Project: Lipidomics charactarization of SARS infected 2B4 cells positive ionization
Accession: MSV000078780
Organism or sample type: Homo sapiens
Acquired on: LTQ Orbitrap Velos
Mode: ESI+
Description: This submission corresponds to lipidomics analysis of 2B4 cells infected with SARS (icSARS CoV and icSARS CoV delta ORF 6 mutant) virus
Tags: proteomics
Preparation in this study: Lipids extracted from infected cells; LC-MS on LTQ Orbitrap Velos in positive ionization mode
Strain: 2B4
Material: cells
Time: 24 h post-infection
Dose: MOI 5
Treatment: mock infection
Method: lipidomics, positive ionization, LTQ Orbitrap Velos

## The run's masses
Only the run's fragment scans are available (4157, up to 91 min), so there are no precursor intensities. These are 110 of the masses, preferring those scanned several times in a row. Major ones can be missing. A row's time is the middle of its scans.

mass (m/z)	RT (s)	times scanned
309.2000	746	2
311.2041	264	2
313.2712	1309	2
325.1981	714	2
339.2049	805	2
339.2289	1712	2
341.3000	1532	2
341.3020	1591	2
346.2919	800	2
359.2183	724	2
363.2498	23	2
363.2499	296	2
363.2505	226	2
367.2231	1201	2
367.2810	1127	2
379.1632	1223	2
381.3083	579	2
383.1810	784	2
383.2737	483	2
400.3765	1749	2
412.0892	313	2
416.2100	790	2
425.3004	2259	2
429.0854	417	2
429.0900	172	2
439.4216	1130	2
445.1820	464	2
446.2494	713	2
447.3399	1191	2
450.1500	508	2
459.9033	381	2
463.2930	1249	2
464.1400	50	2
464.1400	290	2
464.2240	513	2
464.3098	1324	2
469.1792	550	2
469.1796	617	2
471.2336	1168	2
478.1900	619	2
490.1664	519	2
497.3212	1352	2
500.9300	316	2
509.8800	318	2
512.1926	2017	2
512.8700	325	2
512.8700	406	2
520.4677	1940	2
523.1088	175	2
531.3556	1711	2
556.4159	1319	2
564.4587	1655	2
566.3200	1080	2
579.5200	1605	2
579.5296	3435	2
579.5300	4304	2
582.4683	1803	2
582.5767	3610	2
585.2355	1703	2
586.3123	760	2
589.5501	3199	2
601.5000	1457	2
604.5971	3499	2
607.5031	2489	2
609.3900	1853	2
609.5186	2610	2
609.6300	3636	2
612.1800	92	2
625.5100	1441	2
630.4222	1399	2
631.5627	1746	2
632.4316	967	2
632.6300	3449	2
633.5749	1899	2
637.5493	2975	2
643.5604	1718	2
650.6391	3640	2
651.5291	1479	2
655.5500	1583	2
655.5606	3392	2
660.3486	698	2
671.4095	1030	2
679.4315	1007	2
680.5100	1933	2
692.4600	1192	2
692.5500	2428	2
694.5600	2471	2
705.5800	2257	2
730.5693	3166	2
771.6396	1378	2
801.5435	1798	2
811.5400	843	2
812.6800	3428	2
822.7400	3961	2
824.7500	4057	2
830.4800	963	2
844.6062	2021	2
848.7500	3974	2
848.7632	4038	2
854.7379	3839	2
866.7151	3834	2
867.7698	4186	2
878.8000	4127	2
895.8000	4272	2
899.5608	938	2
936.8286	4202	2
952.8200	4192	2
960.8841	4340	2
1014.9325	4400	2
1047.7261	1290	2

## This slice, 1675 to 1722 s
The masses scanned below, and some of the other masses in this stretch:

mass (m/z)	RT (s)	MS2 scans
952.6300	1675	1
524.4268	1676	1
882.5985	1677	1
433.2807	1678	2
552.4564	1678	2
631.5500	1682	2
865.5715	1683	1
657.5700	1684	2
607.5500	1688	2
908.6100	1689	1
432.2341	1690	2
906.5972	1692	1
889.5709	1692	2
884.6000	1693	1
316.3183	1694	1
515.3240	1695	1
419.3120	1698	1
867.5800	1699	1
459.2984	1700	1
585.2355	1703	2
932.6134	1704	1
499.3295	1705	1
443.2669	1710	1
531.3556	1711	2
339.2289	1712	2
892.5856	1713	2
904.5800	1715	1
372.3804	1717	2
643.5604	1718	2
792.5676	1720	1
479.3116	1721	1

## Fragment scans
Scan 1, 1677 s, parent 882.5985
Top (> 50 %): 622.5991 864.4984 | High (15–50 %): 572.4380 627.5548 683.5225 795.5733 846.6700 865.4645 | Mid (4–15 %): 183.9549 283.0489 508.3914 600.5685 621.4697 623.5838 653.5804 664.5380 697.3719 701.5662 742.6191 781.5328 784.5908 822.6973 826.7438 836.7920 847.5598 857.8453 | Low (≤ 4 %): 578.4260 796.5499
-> Ion formula probably C45H89NO13P+. This ion alone may not settle the call.

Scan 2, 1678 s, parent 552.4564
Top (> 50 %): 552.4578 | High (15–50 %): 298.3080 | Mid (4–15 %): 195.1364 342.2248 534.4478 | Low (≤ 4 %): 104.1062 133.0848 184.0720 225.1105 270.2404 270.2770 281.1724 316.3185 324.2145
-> Ion formula probably C33H62NO5+. A better scan would help confirm this. (p = 0.60).
Annotated peaks: 552.4578 = C33H62NO5+ (precursor); 534.4478 = C33H60NO4+; 342.2248 = C18H32NO5+; 324.2145 = C18H30NO4+; 316.3185 = C19H42NO2+; 298.3080 = C19H40NO+; 281.1724 = C16H25O4+; 270.2770 = C17H36NO+; 270.2404 = C16H32NO2+; 225.1105 = C12H17O4+; 195.1364 = C12H19O2+; 104.1062 = C5H14NO+

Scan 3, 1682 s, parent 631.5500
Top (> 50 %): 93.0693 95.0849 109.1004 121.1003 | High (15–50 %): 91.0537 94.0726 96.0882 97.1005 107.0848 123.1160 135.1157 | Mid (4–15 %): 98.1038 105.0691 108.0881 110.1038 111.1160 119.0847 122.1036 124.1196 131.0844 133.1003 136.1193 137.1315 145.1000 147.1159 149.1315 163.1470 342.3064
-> Low-mass fragments fit 163.1470 C12H19+, 149.1315 C11H17+, 147.1159 C11H15+, 145.1000 C11H13+, 137.1315 C10H17+, 135.1157 C10H15+, 133.1003 C10H13+, 131.0844 C10H11+, 123.1160 C9H15+, 121.1003 C9H13+, 119.0847 C9H11+, 111.1160 C8H15+, 109.1004 C8H13+, 107.0848 C8H11+, 105.0691 C8H9+, 97.1005 C7H13+, 95.0849 C7H11+, 93.0693 C7H9+, 91.0537 C7H7+. Often a marker: 91.0537 (benzyl or tropylium); isomers are possible. Tentative formulas, best first: C43H71N2O+ 0.31. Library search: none.

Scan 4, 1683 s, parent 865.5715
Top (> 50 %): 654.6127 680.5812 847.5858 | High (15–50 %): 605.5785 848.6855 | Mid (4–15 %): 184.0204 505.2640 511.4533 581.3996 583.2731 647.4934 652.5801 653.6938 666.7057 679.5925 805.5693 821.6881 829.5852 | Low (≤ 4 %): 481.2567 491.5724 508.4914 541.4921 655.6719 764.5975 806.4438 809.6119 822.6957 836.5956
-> Probably PI 36:1, C45H85O13P, as [M+H]+. This ion alone may not settle the call. (p = 0.82).
Annotated peaks: 647.4934 = C36H72O7P+; 581.3996 = C33H57O8+

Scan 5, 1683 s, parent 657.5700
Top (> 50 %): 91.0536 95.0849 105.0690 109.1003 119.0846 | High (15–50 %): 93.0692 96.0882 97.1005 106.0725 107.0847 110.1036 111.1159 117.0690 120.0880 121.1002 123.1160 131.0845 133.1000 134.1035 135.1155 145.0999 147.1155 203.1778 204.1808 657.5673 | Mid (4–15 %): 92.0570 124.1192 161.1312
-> Low-mass fragments fit 161.1312 C12H17+, 147.1155 C11H15+, 145.0999 C11H13+, 135.1155 C10H15+, 133.1000 C10H13+, 131.0845 C10H11+, 123.1160 C9H15+, 121.1002 C9H13+, 119.0846 C9H11+, 117.0690 C9H9+, 111.1159 C8H15+, 109.1003 C8H13+, 107.0847 C8H11+, 105.0690 C8H9+, 97.1005 C7H13+, 95.0849 C7H11+, 93.0692 C7H9+, 91.0536 C7H7+. Often a marker: 91.0536 (benzyl or tropylium); isomers are possible. Tentative formulas, best first: C38H77N2O6+ 0.23. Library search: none.

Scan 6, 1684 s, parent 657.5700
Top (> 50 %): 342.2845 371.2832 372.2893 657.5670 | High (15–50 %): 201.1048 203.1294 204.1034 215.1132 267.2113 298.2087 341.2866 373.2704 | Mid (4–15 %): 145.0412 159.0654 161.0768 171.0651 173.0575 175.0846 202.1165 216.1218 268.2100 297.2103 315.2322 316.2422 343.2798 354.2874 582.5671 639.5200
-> Low-mass fragments fit 171.0651 C9H7N4+, 159.0654 C8H7N4+. No formula scored well. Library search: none.

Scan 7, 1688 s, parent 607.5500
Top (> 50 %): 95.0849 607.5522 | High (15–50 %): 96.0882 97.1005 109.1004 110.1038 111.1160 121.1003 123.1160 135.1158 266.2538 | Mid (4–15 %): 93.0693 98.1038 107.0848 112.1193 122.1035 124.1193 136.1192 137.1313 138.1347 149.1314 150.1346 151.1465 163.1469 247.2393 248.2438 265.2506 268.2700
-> Low-mass fragments fit 163.1469 C12H19+, 151.1465 C11H19+, 149.1314 C11H17+, 137.1313 C10H17+, 135.1158 C10H15+, 123.1160 C9H15+, 121.1003 C9H13+, 111.1160 C8H15+, 109.1004 C8H13+, 107.0848 C8H11+, 97.1005 C7H13+, 95.0849 C7H11+, 93.0693 C7H9+. Tentative formulas, best first: C41H71N2O+ 0.25. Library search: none.

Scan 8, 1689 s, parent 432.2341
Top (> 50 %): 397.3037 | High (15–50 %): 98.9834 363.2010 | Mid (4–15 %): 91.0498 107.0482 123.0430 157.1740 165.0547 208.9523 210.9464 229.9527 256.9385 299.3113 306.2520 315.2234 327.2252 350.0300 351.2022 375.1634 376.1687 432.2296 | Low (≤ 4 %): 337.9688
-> Ion formula probably C24H34NO6+. A better scan would help confirm this. Much of the strong signal is not assigned to this ion.

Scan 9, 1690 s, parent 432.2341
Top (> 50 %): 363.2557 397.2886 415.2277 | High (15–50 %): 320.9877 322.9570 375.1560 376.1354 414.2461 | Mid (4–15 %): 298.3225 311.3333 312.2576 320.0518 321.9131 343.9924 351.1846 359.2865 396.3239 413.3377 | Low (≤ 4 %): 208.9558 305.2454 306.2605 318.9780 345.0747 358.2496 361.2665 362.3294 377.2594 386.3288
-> Ion formula probably C24H34NO6+. A better scan would help confirm this. Much of the strong signal is not assigned to this ion.

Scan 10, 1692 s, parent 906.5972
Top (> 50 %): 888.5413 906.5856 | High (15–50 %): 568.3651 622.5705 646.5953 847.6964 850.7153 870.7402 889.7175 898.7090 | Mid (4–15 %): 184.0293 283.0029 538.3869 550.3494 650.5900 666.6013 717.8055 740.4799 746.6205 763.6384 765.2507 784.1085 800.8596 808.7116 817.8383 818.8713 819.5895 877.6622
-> Ion formula probably C47H89NO13P+. This ion alone may not settle the call. Much of the strong signal is not assigned to this ion.

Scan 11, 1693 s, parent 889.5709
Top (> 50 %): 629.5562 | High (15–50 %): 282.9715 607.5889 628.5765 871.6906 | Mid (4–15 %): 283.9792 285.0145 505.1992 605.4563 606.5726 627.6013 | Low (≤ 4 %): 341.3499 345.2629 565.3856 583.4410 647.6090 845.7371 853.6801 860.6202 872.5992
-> Probably PI 38:3, C47H85O13P, as [M+H]+. A better scan would help confirm this. (p = 0.70).
Annotated peaks: 629.5562 = C38H78O4P+; 628.5765 = C42H76O3+•; 627.6013 = C43H79O2+; 605.4563 = C33H65O9+; 505.1992 = C19H38O13P+; 285.0145 = C11H10O7P+

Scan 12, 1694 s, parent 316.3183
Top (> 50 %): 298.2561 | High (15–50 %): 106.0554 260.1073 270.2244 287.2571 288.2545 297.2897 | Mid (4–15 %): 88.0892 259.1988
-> Ion formula probably C19H42NO2+.

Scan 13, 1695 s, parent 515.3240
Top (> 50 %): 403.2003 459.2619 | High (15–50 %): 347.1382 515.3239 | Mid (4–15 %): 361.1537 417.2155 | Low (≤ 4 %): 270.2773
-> Ion formula probably C31H48O4P+. (p = 0.57).
Annotated peaks: 515.3239 = C31H48O4P+ (precursor); 459.2619 = C27H40O4P+; 417.2155 = C24H34O4P+; 403.2003 = C23H32O4P+; 361.1537 = C20H26O4P+; 347.1382 = C19H24O4P+

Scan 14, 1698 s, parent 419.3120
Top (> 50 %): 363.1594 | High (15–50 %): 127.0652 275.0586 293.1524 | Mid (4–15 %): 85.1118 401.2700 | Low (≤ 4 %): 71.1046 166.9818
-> Ion formula C26H43O4+; adduct and structure open. A better scan would help confirm this. Much of the strong signal is not assigned to this ion.

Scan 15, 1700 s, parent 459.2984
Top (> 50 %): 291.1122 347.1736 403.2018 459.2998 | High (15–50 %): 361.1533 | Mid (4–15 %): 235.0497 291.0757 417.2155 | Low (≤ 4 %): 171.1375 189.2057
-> Likely formula C28H43O3P ([M+H]+, ion C28H44O3P+). (p = 0.80).
Candidates for C28H43O3P [M+H]+, with the chance of each: bis(2,4-ditert-butylphenyl) hydrogen phosphite, CC(C)(C)c1ccc(OP(O)Oc2ccc(C(C)(C)C)cc2C(C)(C)C)c(C(C)(C)C)c1: 0.24; CC(C)(C)CC(C)(C)c1ccc(OP(O)Oc2ccc(C(C)(C)CC(C)(C)C)cc2)cc1: 0.05; bis(3,4-ditert-butylphenyl) hydrogen phosphite, CC(C)(C)c1ccc(OP(O)Oc2ccc(C(C)(C)C)c(C(C)(C)C)c2)cc1C(C)(C)C: 0.05; bis(4-tert-butylphenyl) 2-ethylhexyl phosphite, CCCCC(CC)COP(Oc1ccc(C(C)(C)C)cc1)Oc1ccc(C(C)(C)C)cc1: 0.04; bis(2,6-ditert-butylphenyl) hydrogen phosphite, CC(C)(C)c1cccc(C(C)(C)C)c1OP(O)Oc1c(C(C)(C)C)cccc1C(C)(C)C: 0.04; none of these: 0.58
Annotated peaks: 459.2998 = C28H44O3P+ (precursor); 347.1736 = C20H28O3P+; 291.1122 = C16H20O3P+; 235.0497 = C12H12O3P+

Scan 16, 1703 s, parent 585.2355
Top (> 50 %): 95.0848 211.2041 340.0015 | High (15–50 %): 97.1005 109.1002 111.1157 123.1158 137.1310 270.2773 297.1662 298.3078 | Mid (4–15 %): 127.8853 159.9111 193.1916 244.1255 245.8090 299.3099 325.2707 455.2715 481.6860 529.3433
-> Low-mass fragments fit 137.1310 C10H17+, 123.1158 C9H15+, 111.1157 C8H15+, 109.1002 C8H13+, 97.1005 C7H13+, 95.0848 C7H11+. No formula scored well. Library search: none.

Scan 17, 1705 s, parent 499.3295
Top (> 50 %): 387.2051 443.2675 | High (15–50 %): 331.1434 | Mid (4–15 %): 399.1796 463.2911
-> Neutral losses: C4H8 to 443.2675. Tentative formulas, best first: C31H48O3P+ 0.14. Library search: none.

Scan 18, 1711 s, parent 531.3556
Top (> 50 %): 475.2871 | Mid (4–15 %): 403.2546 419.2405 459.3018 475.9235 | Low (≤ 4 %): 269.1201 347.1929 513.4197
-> Ion formula probably C32H52O4P+. A better scan would help confirm this. Much of the strong signal is not assigned to this ion.

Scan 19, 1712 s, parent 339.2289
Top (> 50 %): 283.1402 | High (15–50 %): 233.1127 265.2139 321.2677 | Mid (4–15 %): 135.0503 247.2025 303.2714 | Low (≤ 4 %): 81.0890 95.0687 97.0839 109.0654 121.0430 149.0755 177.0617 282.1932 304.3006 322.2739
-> Ion formula C23H31O2+; adduct and structure open. A better scan would help confirm this. Much of the strong signal is not assigned to this ion.

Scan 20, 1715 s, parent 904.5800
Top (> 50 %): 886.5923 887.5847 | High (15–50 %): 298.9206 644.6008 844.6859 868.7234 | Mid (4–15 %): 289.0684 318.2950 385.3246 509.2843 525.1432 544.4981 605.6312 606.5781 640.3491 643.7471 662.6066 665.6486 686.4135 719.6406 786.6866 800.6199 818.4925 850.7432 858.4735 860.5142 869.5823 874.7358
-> Ion formula probably C45H88NNaO13P+. This ion alone may not settle the call.

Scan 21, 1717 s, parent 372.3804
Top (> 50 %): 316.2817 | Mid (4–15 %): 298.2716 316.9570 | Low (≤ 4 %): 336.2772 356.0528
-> Ion formula C23H50NO2+; adduct and structure open. A better scan would help confirm this. Much of the strong signal is not assigned to this ion.

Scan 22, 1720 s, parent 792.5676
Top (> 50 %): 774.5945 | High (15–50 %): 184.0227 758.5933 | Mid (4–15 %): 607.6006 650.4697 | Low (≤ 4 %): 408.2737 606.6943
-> Ion formula probably C42H83NO10P+. Much of the strong signal is not assigned to this ion.

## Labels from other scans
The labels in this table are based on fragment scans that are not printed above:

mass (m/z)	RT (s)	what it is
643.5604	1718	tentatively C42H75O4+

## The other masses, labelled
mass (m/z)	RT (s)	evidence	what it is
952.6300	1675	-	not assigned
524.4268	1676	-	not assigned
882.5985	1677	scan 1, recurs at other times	tentatively C45H89NO13P+ (perhaps background, or a peak's tail)
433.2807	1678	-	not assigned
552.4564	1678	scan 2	tentatively C33H62NO5+
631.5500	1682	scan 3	not assigned
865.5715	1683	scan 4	likely PI 36:1, C45H85O13P [M+H]+
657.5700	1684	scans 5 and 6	not assigned
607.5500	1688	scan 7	not assigned
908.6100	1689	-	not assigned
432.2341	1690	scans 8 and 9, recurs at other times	tentatively C24H34NO6+ (the spectrum may be mixed) (perhaps background, or a peak's tail)
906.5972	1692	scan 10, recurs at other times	tentatively C47H89NO13P+ (the spectrum may be mixed) (perhaps background, or a peak's tail)
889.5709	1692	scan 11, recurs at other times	likely PI 38:3, C47H85O13P [M+H]+ (perhaps background, or a peak's tail)
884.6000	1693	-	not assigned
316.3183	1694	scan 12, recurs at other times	tentatively C19H42NO2+ (perhaps background, or a peak's tail)
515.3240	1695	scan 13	tentatively C31H48O4P+
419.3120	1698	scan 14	probably C26H43O4+ (the spectrum may be mixed)
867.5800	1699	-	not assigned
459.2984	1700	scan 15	probably C28H43O3P [M+H]+
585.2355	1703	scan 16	not assigned
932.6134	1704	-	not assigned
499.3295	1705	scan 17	not assigned
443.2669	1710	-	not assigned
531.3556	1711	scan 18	tentatively C32H52O4P+ (the spectrum may be mixed)
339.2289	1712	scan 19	probably C23H31O2+ (the spectrum may be mixed)
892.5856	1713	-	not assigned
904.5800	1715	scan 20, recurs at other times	tentatively C45H88NNaO13P+ (perhaps background, or a peak's tail)
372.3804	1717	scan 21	probably C23H50NO2+ (the spectrum may be mixed)
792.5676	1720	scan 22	tentatively C42H83NO10P+ (the spectrum may be mixed)
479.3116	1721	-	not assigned